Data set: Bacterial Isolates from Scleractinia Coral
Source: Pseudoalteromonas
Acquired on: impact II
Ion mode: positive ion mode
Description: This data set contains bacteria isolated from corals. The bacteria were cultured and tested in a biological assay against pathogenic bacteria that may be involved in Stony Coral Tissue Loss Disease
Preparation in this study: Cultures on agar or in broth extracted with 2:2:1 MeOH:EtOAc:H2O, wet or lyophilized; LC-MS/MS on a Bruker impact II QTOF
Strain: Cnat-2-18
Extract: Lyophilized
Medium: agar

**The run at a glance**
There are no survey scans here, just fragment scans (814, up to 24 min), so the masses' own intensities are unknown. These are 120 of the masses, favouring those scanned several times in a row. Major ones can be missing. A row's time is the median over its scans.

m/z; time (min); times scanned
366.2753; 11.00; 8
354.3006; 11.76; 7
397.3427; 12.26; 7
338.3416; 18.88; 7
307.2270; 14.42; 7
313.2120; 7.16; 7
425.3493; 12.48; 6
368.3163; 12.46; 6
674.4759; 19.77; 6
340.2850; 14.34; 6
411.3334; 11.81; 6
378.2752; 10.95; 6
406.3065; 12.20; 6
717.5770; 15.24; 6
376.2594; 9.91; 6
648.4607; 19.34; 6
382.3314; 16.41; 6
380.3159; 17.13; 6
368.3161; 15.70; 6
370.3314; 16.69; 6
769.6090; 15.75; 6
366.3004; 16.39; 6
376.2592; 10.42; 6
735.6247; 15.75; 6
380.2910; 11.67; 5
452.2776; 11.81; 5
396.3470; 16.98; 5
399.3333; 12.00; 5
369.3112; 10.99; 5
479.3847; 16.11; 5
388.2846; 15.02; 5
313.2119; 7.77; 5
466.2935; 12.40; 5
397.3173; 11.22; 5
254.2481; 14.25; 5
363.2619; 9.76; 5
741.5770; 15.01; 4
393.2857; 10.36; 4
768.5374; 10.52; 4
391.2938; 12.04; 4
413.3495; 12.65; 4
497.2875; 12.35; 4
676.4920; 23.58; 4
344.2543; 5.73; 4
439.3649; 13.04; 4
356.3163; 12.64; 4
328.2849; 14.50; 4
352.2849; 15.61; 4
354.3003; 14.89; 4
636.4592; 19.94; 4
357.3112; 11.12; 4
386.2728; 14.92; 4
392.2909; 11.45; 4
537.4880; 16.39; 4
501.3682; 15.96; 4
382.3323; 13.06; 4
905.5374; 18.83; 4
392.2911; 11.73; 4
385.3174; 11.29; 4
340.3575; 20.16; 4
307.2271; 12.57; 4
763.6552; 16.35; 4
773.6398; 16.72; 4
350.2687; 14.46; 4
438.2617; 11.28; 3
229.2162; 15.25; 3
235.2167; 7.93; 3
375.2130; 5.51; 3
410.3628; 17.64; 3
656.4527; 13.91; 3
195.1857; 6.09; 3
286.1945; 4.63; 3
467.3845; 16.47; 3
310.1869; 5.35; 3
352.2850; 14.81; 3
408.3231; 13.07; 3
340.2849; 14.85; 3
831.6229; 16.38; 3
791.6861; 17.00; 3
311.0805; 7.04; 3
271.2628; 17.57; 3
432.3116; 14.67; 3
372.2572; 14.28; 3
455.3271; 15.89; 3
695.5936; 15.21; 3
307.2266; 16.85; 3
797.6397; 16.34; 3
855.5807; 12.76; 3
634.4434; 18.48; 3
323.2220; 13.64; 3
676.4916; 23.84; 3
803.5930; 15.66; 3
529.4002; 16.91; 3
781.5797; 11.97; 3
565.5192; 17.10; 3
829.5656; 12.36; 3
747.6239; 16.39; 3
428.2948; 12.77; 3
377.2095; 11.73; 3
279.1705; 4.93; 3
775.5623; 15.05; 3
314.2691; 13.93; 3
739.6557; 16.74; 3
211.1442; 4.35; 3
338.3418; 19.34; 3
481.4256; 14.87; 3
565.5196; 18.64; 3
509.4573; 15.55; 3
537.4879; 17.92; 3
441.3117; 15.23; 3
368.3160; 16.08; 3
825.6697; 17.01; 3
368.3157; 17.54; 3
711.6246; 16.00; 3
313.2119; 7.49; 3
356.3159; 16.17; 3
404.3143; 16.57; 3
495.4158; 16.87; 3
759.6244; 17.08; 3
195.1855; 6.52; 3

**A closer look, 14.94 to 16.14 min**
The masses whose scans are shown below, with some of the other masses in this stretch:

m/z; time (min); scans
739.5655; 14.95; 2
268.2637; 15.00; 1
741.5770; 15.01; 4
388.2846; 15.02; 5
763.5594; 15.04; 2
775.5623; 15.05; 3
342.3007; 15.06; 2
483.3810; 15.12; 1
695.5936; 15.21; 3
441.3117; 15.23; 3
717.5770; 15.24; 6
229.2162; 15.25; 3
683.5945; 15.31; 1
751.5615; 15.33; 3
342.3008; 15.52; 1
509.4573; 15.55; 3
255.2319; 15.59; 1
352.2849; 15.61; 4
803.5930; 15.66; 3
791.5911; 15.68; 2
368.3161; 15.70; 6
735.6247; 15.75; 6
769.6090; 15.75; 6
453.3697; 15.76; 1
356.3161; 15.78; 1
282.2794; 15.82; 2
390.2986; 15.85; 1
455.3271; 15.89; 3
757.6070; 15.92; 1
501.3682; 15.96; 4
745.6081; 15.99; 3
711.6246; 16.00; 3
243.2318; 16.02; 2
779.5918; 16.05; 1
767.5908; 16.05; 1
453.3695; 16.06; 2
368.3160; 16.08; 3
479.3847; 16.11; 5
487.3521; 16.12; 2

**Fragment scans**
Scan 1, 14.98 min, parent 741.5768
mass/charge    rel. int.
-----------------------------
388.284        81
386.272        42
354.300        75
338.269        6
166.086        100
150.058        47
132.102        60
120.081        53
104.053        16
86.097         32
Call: Fragments with one fitting formula: 120.081 C8H10N+, 86.097 C5H12N+. Often a marker: 120.081 (phenylalanine immonium), 86.097 (leucine or isoleucine immonium); isomers are possible. No confident formula. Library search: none.

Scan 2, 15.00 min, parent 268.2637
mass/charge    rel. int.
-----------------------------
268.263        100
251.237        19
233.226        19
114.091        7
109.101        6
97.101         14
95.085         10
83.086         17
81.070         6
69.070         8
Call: [M+H]+ of FA 17:1 amide, C17H33NO.
Annotated peaks:
268.263 C17H34NO+ (precursor)
251.237 C17H31O+ (NH3 lost)
233.226 C17H29+ (H2O + NH3 lost)
114.091 C6H12NO+ (C11H22 lost)
109.101 C8H13+ (C9H21NO lost)
97.101 C7H13+ (C10H21NO lost)
95.085 C7H11+ (C10H23NO lost)
83.086 C6H11+ (C11H23NO lost)
81.070 C6H9+ (C11H25NO lost)
69.070 C5H9+ (C12H25NO lost)

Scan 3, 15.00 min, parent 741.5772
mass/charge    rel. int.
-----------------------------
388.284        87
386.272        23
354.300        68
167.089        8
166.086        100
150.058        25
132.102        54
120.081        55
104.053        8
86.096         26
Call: Fragments with one fitting formula: 120.081 C8H10N+, 86.096 C5H12N+. Often a marker: 120.081 (phenylalanine immonium), 86.096 (leucine or isoleucine immonium); isomers are possible. No confident formula. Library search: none.

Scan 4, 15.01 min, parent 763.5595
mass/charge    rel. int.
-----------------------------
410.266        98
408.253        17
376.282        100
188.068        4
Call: A weak lead: PS O-34:2, C40H76NO9P, [M+NH4]+.
Annotated peaks:
410.266 C19H41NO6P+

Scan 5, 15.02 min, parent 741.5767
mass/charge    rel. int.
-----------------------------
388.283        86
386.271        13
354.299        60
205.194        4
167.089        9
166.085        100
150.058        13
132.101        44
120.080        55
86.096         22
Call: Fragments with one fitting formula: 120.080 C8H10N+, 86.096 C5H12N+. Often a marker: 120.080 (phenylalanine immonium), 86.096 (leucine or isoleucine immonium); isomers are possible. No confident formula. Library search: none.

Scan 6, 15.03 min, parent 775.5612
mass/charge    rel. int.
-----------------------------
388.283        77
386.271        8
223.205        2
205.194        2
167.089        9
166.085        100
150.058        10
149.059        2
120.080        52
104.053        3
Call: Best ion formula, uncertain: C48H75N2O6+. This ion alone may not settle the call.
Annotated peaks:
388.283 C24H38NO3+
386.271 C24H36NO3+
166.085 C9H12NO2+
120.080 C8H10N+

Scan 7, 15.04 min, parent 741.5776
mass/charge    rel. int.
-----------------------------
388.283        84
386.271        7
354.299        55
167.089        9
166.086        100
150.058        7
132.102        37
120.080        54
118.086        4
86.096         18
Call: Fragments with one fitting formula: 120.080 C8H10N+, 86.096 C5H12N+. Often a marker: 120.080 (phenylalanine immonium), 86.096 (leucine or isoleucine immonium); isomers are possible. No confident formula. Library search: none.

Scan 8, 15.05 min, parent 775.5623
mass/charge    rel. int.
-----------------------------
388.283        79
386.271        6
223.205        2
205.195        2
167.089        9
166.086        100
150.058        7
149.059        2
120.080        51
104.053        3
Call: Likely formula C24H37NO3 ([2M+H]+, ion C48H75N2O6+). This ion alone may not settle the call.
Annotated peaks:
388.283 C24H38NO3+
166.086 C9H12NO2+
120.080 C8H10N+

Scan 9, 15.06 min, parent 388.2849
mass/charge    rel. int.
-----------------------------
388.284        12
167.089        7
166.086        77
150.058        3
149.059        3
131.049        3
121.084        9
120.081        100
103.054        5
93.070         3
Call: Comes out with scan 8, and the two masses fit one molecule, C24H37NO3, as [2M+H]+ there and [M+H]+ here. The ion is then C24H38NO3+.
Annotated peaks:
388.284 C24H38NO3+ (precursor)
166.086 C9H12NO2+
120.081 C8H10N+
103.054 C8H7+

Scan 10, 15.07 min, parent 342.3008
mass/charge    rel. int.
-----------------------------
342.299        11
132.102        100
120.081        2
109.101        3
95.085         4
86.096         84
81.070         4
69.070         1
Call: [M+H]+ of Leu-C14:0 (C20H39NO3); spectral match. CCCCCCCCCCCCCC(=O)NC(CC(C)C)C(=O)O Chain, branch and double-bond positions are not determined.
Annotated peaks:
342.299 C20H40NO3+ (precursor)
132.102 C6H14NO2+
109.101 C8H13+
95.085 C7H11+
86.096 C5H12N+
81.070 C6H9+
69.070 C5H9+

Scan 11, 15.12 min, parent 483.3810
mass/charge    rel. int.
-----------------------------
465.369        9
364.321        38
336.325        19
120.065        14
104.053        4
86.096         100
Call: Best ion formula, uncertain: C27H51N2O5+.
Annotated peaks:
465.369 C27H49N2O4+ (H2O lost)
364.321 C23H42NO2+ (C4H9NO3 lost)
336.325 C22H42NO+ (C5H9NO4 lost)
120.065 C4H10NO3+
86.096 C5H12N+

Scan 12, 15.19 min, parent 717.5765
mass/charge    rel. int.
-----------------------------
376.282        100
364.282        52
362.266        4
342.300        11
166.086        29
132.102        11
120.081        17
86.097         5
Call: Fragments with one fitting formula: 120.081 C8H10N+, 86.097 C5H12N+. Often a marker: 120.081 (phenylalanine immonium); isomers are possible. No confident formula. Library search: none.

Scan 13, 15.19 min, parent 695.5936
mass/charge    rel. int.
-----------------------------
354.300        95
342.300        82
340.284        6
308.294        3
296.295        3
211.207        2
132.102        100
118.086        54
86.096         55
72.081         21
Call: Fragments with one fitting formula: 118.086 C5H12NO2+, 86.096 C5H12N+, 72.081 C4H10N+. Often a marker: 86.096 (leucine or isoleucine immonium); isomers are possible. Formula candidates: C41H79N2O6+ 0.31. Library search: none.

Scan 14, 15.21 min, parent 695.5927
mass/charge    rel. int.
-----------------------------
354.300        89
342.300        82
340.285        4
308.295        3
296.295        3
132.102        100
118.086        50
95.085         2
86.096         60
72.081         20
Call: Fragments with one fitting formula: 118.086 C5H12NO2+, 86.096 C5H12N+, 72.081 C4H10N+. Often a marker: 86.096 (leucine or isoleucine immonium); isomers are possible. Formula candidates: C41H79N2O6+ 0.26. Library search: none.

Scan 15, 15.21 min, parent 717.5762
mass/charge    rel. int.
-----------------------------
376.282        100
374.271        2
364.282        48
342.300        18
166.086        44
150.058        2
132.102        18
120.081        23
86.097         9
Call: Fragments with one fitting formula: 120.081 C8H10N+, 86.097 C5H12N+. Often a marker: 120.081 (phenylalanine immonium); isomers are possible. No confident formula. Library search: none.

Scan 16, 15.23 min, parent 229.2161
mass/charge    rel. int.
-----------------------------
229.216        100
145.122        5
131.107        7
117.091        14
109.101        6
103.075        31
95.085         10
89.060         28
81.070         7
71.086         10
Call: Likely formula C14H28O2 ([M+H]+, ion C14H29O2+). Likely class: Fatty Acyls.
Annotated peaks:
229.216 C14H29O2+ (precursor)
145.122 C8H17O2+ (C6H12 lost)
131.107 C7H15O2+ (C7H14 lost)
117.091 C6H13O2+ (C8H16 lost)
109.101 C8H13+
103.075 C5H11O2+ (C9H18 lost)
95.085 C7H11+
81.070 C6H9+
71.086 C5H11+ (C9H18O2 lost)
Structure candidates for C14H28O2 [M+H]+, most likely first:
Ethyl dodecanoate, CCCCCCCCCCCC(=O)OCC 8%
Myristic acid, CCCCCCCCCCCCCC(=O)O 7%
something else 85%

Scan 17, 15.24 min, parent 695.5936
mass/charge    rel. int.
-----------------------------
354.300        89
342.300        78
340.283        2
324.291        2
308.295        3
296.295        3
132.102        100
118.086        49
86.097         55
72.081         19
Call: Fragments with one fitting formula: 118.086 C5H12NO2+, 86.097 C5H12N+, 72.081 C4H10N+. Often a marker: 86.097 (leucine or isoleucine immonium); isomers are possible. Formula candidates: C41H79N2O6+ 0.32. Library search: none.

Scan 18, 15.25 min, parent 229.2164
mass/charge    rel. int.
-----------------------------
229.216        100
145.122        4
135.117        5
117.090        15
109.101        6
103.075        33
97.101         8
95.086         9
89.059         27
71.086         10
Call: Likely the lipid FA 14:0 (C14H28O2, [M+H]+).
Annotated peaks:
229.216 C14H29O2+ (precursor)
145.122 C8H17O2+ (C6H12 lost)
117.090 C6H13O2+ (C8H16 lost)
109.101 C8H13+
103.075 C5H11O2+ (C9H18 lost)
97.101 C7H13+ (C7H16O2 lost)
95.086 C7H11+
71.086 C5H11+ (C9H18O2 lost)

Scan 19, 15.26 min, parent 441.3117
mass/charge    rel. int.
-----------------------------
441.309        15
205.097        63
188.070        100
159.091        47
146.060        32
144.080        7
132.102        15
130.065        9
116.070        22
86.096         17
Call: Likely formula C27H40N2O3 ([M+H]+, ion C27H41N2O3+). Likely class: Carboxylic acids and derivatives.
Annotated peaks:
441.309 C27H41N2O3+ (precursor)
205.097 C11H13N2O2+
188.070 C11H10NO2+
159.091 C10H11N2+
146.060 C9H8NO+
144.080 C10H10N+
132.102 C6H14NO2+
130.065 C9H8N+
116.070 C5H10NO2+
86.096 C5H12N+

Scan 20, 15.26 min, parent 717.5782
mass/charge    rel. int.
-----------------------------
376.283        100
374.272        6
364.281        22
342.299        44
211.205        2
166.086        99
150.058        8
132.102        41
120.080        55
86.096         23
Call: Fragments with one fitting formula: 120.080 C8H10N+, 86.096 C5H12N+. Often a marker: 120.080 (phenylalanine immonium), 86.096 (leucine or isoleucine immonium); isomers are possible. Formula candidates: C43H77N2O6+ 0.21. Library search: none.

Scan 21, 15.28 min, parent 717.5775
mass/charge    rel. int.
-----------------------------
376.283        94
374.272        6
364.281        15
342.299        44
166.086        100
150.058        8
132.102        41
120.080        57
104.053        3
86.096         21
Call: Fragments with one fitting formula: 120.080 C8H10N+, 86.096 C5H12N+. Often a marker: 120.080 (phenylalanine immonium), 86.096 (leucine or isoleucine immonium); isomers are possible. No confident formula. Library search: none.

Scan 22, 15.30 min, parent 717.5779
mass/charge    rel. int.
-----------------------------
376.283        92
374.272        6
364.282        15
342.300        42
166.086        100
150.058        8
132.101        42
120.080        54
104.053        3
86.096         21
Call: Fragments with one fitting formula: 120.080 C8H10N+, 86.096 C5H12N+. Often a marker: 120.080 (phenylalanine immonium), 86.096 (leucine or isoleucine immonium); isomers are possible. No confident formula. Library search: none.

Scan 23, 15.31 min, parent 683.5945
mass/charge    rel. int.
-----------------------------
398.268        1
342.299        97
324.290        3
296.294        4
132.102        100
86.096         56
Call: Ion formula C40H79N2O6+; adduct and structure open. Likely class: Carboxylic acids and derivatives.
Annotated peaks:
342.299 C20H40NO3+
132.102 C6H14NO2+
86.096 C5H12N+

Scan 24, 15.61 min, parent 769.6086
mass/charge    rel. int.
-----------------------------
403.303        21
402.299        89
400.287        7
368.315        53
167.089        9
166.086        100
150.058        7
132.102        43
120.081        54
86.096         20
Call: Fragments with one fitting formula: 120.081 C8H10N+, 86.096 C5H12N+. Often a marker: 120.081 (phenylalanine immonium), 86.096 (leucine or isoleucine immonium); isomers are possible. No confident formula. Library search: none.

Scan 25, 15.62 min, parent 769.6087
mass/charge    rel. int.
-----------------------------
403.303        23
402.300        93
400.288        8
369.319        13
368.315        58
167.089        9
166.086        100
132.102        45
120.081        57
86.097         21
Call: Fragments with one fitting formula: 120.081 C8H10N+, 86.097 C5H12N+. Often a marker: 120.081 (phenylalanine immonium), 86.097 (leucine or isoleucine immonium); isomers are possible. No confident formula. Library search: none.

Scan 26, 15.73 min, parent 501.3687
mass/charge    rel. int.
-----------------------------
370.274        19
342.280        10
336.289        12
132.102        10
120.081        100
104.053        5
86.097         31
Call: Likely formula C30H48N2O4 ([M+H]+, ion C30H49N2O4+). Likely class: Carboxylic acids and derivatives.
Annotated peaks:
370.274 C24H36NO2+ (C6H13NO2 lost)
342.280 C23H36NO+ (C7H13NO3 lost)
336.289 C21H38NO2+ (C9H11NO2 lost)
132.102 C6H14NO2+
120.081 C8H10N+
86.097 C5H12N+
Structure candidates for C30H48N2O4 [M+H]+, most likely first:
CCCCCC=CCCCCCCCC(=O)NC(Cc1ccccc1)C(=O)NC(C(=O)O)C(C)CC (in silico) 5%
CCCCCC=CCCCCCCCC(=O)NC(C(=O)NC(Cc1ccccc1)C(=O)O)C(C)CC (in silico) 4%
CCCCCC=CCCCCCCCC(=O)NC(CC(C)C)C(=O)NC(Cc1ccccc1)C(=O)O (in silico) 3%
something else 88%

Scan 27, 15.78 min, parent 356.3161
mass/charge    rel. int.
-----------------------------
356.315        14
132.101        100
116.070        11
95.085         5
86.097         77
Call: Tentatively 4-methyl-2-(pentadecanoylamino)pentanoic acid, CCCCCCCCCCCCCCC(=O)NC(CC(C)C)C(=O)O or a related isomer (C21H41NO3, [M+H]+). This structure is predicted, not taken from a compound database. Likely class: Carboxylic acids and derivatives.
Annotated peaks:
356.315 C21H42NO3+ (precursor)
132.101 C6H14NO2+
116.070 C5H10NO2+
95.085 C7H11+
86.097 C5H12N+

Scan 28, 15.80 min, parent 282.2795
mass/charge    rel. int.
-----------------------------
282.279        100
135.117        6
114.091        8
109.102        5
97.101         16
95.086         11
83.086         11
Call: Likely formula C18H35NO ([M+H]+, ion C18H36NO+).
Annotated peaks:
282.279 C18H36NO+ (precursor)
135.117 C10H15+
114.091 C6H12NO+ (C12H24 lost)
109.102 C8H13+ (C10H23NO lost)
97.101 C7H13+ (C11H23NO lost)
95.086 C7H11+ (C11H25NO lost)
83.086 C6H11+ (C12H25NO lost)

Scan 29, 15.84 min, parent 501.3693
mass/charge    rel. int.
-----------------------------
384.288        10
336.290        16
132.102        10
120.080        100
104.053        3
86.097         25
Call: Likely formula C30H48N2O4 ([M+H]+, ion C30H49N2O4+). Likely class: Carboxylic acids and derivatives.
Annotated peaks:
384.288 C25H38NO2+ (C5H11NO2 lost)
336.290 C21H38NO2+ (C9H11NO2 lost)
132.102 C6H14NO2+
120.080 C8H10N+
86.097 C5H12N+
Structure candidates for C30H48N2O4 [M+H]+, most likely first:
CCCCCC=CCCCCCCCC(=O)NC(Cc1ccccc1)C(=O)NC(C(=O)O)C(C)CC (in silico) 5%
CCCCCC=CCCCCCCCC(=O)NC(C(=O)NC(Cc1ccccc1)C(=O)O)C(C)CC (in silico) 4%
CCCCCC=CCCCCCCCC(=O)NC(CC(C)C)C(=O)NC(Cc1ccccc1)C(=O)O (in silico) 3%
something else 88%

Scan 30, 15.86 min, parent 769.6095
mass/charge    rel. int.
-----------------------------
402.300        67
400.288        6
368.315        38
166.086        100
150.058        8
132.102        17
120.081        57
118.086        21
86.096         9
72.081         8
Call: Fragments with one fitting formula: 120.081 C8H10N+, 118.086 C5H12NO2+, 86.096 C5H12N+, 72.081 C4H10N+. Often a marker: 120.081 (phenylalanine immonium); isomers are possible. No confident formula. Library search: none.

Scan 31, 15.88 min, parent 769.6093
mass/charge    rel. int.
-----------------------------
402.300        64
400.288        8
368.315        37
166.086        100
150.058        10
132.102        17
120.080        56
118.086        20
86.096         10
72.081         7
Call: Fragments with one fitting formula: 120.080 C8H10N+, 118.086 C5H12NO2+, 86.096 C5H12N+, 72.081 C4H10N+. Often a marker: 120.080 (phenylalanine immonium); isomers are possible. No confident formula. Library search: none.

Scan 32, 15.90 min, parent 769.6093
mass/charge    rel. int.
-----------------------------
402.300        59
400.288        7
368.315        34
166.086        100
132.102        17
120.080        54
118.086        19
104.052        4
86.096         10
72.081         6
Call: Fragments with one fitting formula: 120.080 C8H10N+, 118.086 C5H12NO2+, 86.096 C5H12N+, 72.081 C4H10N+. Often a marker: 120.080 (phenylalanine immonium); isomers are possible. No confident formula. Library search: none.

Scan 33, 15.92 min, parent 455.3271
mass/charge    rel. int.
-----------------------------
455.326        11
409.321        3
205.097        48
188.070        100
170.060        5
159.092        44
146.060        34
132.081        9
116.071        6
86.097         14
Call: Likely formula C28H42N2O3 ([M+H]+, ion C28H43N2O3+). Likely class: Carboxylic acids and derivatives.
Annotated peaks:
455.326 C28H43N2O3+ (precursor)
205.097 C11H13N2O2+
188.070 C11H10NO2+
170.060 C11H8NO+
159.092 C10H11N2+
146.060 C9H8NO+
132.081 C9H10N+
116.071 C5H10NO2+
86.097 C5H12N+

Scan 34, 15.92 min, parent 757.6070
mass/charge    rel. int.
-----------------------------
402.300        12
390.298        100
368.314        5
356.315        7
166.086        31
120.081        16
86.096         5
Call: Best ion formula, uncertain: C44H82N2NaO6+. This ion alone may not settle the call.
Annotated peaks:
356.315 C21H42NO3+
166.086 C9H12NO2+
120.081 C8H10N+
86.096 C5H12N+

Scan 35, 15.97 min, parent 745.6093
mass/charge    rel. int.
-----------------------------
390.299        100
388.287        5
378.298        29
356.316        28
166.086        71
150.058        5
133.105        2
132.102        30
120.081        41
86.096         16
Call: Fragments with one fitting formula: 120.081 C8H10N+, 86.096 C5H12N+. Often a marker: 120.081 (phenylalanine immonium), 86.096 (leucine or isoleucine immonium); isomers are possible. No confident formula. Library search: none.

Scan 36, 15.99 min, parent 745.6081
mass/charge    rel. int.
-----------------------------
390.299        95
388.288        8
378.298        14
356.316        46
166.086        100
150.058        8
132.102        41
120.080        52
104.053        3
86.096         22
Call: Fragments with one fitting formula: 120.080 C8H10N+, 86.096 C5H12N+. Often a marker: 120.080 (phenylalanine immonium), 86.096 (leucine or isoleucine immonium); isomers are possible. No confident formula. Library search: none.

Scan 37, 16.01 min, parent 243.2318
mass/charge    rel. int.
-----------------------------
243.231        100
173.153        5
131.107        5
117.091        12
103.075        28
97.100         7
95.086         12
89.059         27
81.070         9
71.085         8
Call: [M+H]+ of C15H30O2; probably Pentadecanoic acid, CCCCCCCCCCCCCCC(=O)O or a near isomer. Likely class: Fatty Acyls.
Annotated peaks:
243.231 C15H31O2+ (precursor)
173.153 C10H21O2+ (C5H10 lost)
131.107 C7H15O2+ (C8H16 lost)
117.091 C6H13O2+ (C9H18 lost)
103.075 C5H11O2+ (C10H20 lost)
97.100 C7H13+ (C8H18O2 lost)
95.086 C7H11+
81.070 C6H9+
71.085 C5H11+ (C10H20O2 lost)
Structure candidates for C15H30O2 [M+H]+, most likely first:
Pentadecanoic acid, CCCCCCCCCCCCCCC(=O)O 39%
Methyl tetradecanoate, CCCCCCCCCCCCCC(=O)OC 7%
something else 54%

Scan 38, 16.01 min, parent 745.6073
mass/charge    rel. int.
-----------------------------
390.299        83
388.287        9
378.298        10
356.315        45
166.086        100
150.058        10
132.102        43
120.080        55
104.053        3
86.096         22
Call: Fragments with one fitting formula: 120.080 C8H10N+, 86.096 C5H12N+. Often a marker: 120.080 (phenylalanine immonium), 86.096 (leucine or isoleucine immonium); isomers are possible. No confident formula. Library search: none.

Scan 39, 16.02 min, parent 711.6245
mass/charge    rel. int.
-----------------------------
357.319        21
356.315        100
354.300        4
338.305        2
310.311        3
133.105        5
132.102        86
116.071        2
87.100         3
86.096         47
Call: Ion formula C42H83N2O6+; adduct and structure open. Likely class: Carboxylic acids and derivatives.
Annotated peaks:
356.315 C21H42NO3+
132.102 C6H14NO2+
86.096 C5H12N+

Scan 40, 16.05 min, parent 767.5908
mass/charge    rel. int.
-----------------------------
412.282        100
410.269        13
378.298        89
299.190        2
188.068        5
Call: A weak lead: PS O-34:0, C40H80NO9P, [M+NH4]+.
Annotated peaks:
412.282 C19H43NO6P+
410.269 C26H36NO3+
188.068 C4H15NO5P+

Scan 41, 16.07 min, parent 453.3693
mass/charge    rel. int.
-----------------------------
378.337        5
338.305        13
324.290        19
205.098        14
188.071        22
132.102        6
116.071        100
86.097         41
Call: Likely formula C26H48N2O4 ([M+H]+, ion C26H49N2O4+). Likely class: Carboxylic acids and derivatives.
Annotated peaks:
378.337 C24H44NO2+ (C2H5NO2 lost)
338.305 C21H40NO2+ (C5H9NO2 lost)
324.290 C20H38NO2+ (C6H11NO2 lost)
205.098 C11H13N2O2+
188.071 C11H10NO2+
132.102 C6H14NO2+
116.071 C5H10NO2+
86.097 C5H12N+

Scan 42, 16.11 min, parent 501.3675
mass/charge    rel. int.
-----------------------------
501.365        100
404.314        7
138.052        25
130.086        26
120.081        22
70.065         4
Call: Likely formula C28H50N2O4 ([M+Na]+, ion C28H50N2NaO4+). Likely class: Carboxylic acids and derivatives. This ion alone may not settle the call.
Annotated peaks:
501.365 C28H50N2NaO4+ (precursor)
138.052 C5H9NNaO2+
130.086 C6H12NO2+
120.081 C8H10N+
70.065 C4H8N+

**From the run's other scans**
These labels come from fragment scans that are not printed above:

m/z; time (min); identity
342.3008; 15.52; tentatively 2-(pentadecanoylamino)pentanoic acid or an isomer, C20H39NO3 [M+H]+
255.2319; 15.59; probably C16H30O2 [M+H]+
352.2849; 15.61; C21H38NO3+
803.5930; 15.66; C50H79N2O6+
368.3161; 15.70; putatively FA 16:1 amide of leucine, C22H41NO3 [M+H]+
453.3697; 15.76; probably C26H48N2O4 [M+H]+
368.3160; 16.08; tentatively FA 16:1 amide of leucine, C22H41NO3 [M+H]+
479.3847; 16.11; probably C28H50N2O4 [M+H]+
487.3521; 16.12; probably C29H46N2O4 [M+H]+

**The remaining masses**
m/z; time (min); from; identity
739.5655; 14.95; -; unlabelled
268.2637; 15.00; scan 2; FA 17:1 amide, C17H33NO [M+H]+, usually a lab contaminant
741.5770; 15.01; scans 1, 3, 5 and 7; unlabelled
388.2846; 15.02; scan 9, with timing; probably [M+H]+ of the molecule that gives 775.5623 (C24H37NO3)
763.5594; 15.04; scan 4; tentatively PS O-34:2, C40H76NO9P [M+NH4]+
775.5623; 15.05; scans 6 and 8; probably C24H37NO3 [2M+H]+
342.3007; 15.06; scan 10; putatively Leu-C14:0 or an isomer, C20H39NO3 [M+H]+
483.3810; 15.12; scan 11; tentatively C27H51N2O5+
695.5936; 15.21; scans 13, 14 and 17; unlabelled
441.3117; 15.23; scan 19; probably C27H40N2O3 [M+H]+
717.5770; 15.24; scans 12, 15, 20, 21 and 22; unlabelled
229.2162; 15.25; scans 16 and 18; likely FA 14:0, C14H28O2 [M+H]+
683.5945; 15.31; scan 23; C40H79N2O6+
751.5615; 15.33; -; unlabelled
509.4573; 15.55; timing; probably [2M+H]+ of the molecule that gives 255.2319 (C16H30O2)
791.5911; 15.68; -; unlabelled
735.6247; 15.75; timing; probably [2M+H]+ of the molecule that gives 368.3161 (putatively FA 16:1 amide of leucine)
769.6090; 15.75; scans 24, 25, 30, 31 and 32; unlabelled
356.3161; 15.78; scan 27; tentatively 4-methyl-2-(pentadecanoylamino)pentanoic acid or an isomer, C21H41NO3 [M+H]+
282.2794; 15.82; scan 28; probably C18H35NO [M+H]+
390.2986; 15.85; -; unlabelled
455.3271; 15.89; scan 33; probably C28H42N2O3 [M+H]+
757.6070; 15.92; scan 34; tentatively C44H82N2NaO6+
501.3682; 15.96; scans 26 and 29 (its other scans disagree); probably C30H48N2O4 [M+H]+
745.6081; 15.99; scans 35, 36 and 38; unlabelled
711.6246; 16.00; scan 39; C42H83N2O6+
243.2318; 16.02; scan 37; likely Pentadecanoic acid or an isomer, C15H30O2 [M+H]+
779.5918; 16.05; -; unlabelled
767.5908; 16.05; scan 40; tentatively PS O-34:0, C40H80NO9P [M+NH4]+
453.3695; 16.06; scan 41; probably C26H48N2O4 [M+H]+

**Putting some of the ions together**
- At 15.05 min, 2 masses probably come from one molecule, C24H37NO3: 775.5623 [2M+H]+ and 388.2846 [M+H]+.
- At 15.59 min, 2 masses probably come from one molecule, C16H30O2: 255.2319 [M+H]+ and 509.4573 [2M+H]+.
- At 15.70 min, 2 masses probably come from one molecule, putatively FA 16:1 amide of leucine (C22H41NO3): 368.3161 [M+H]+ and 735.6247 [2M+H]+.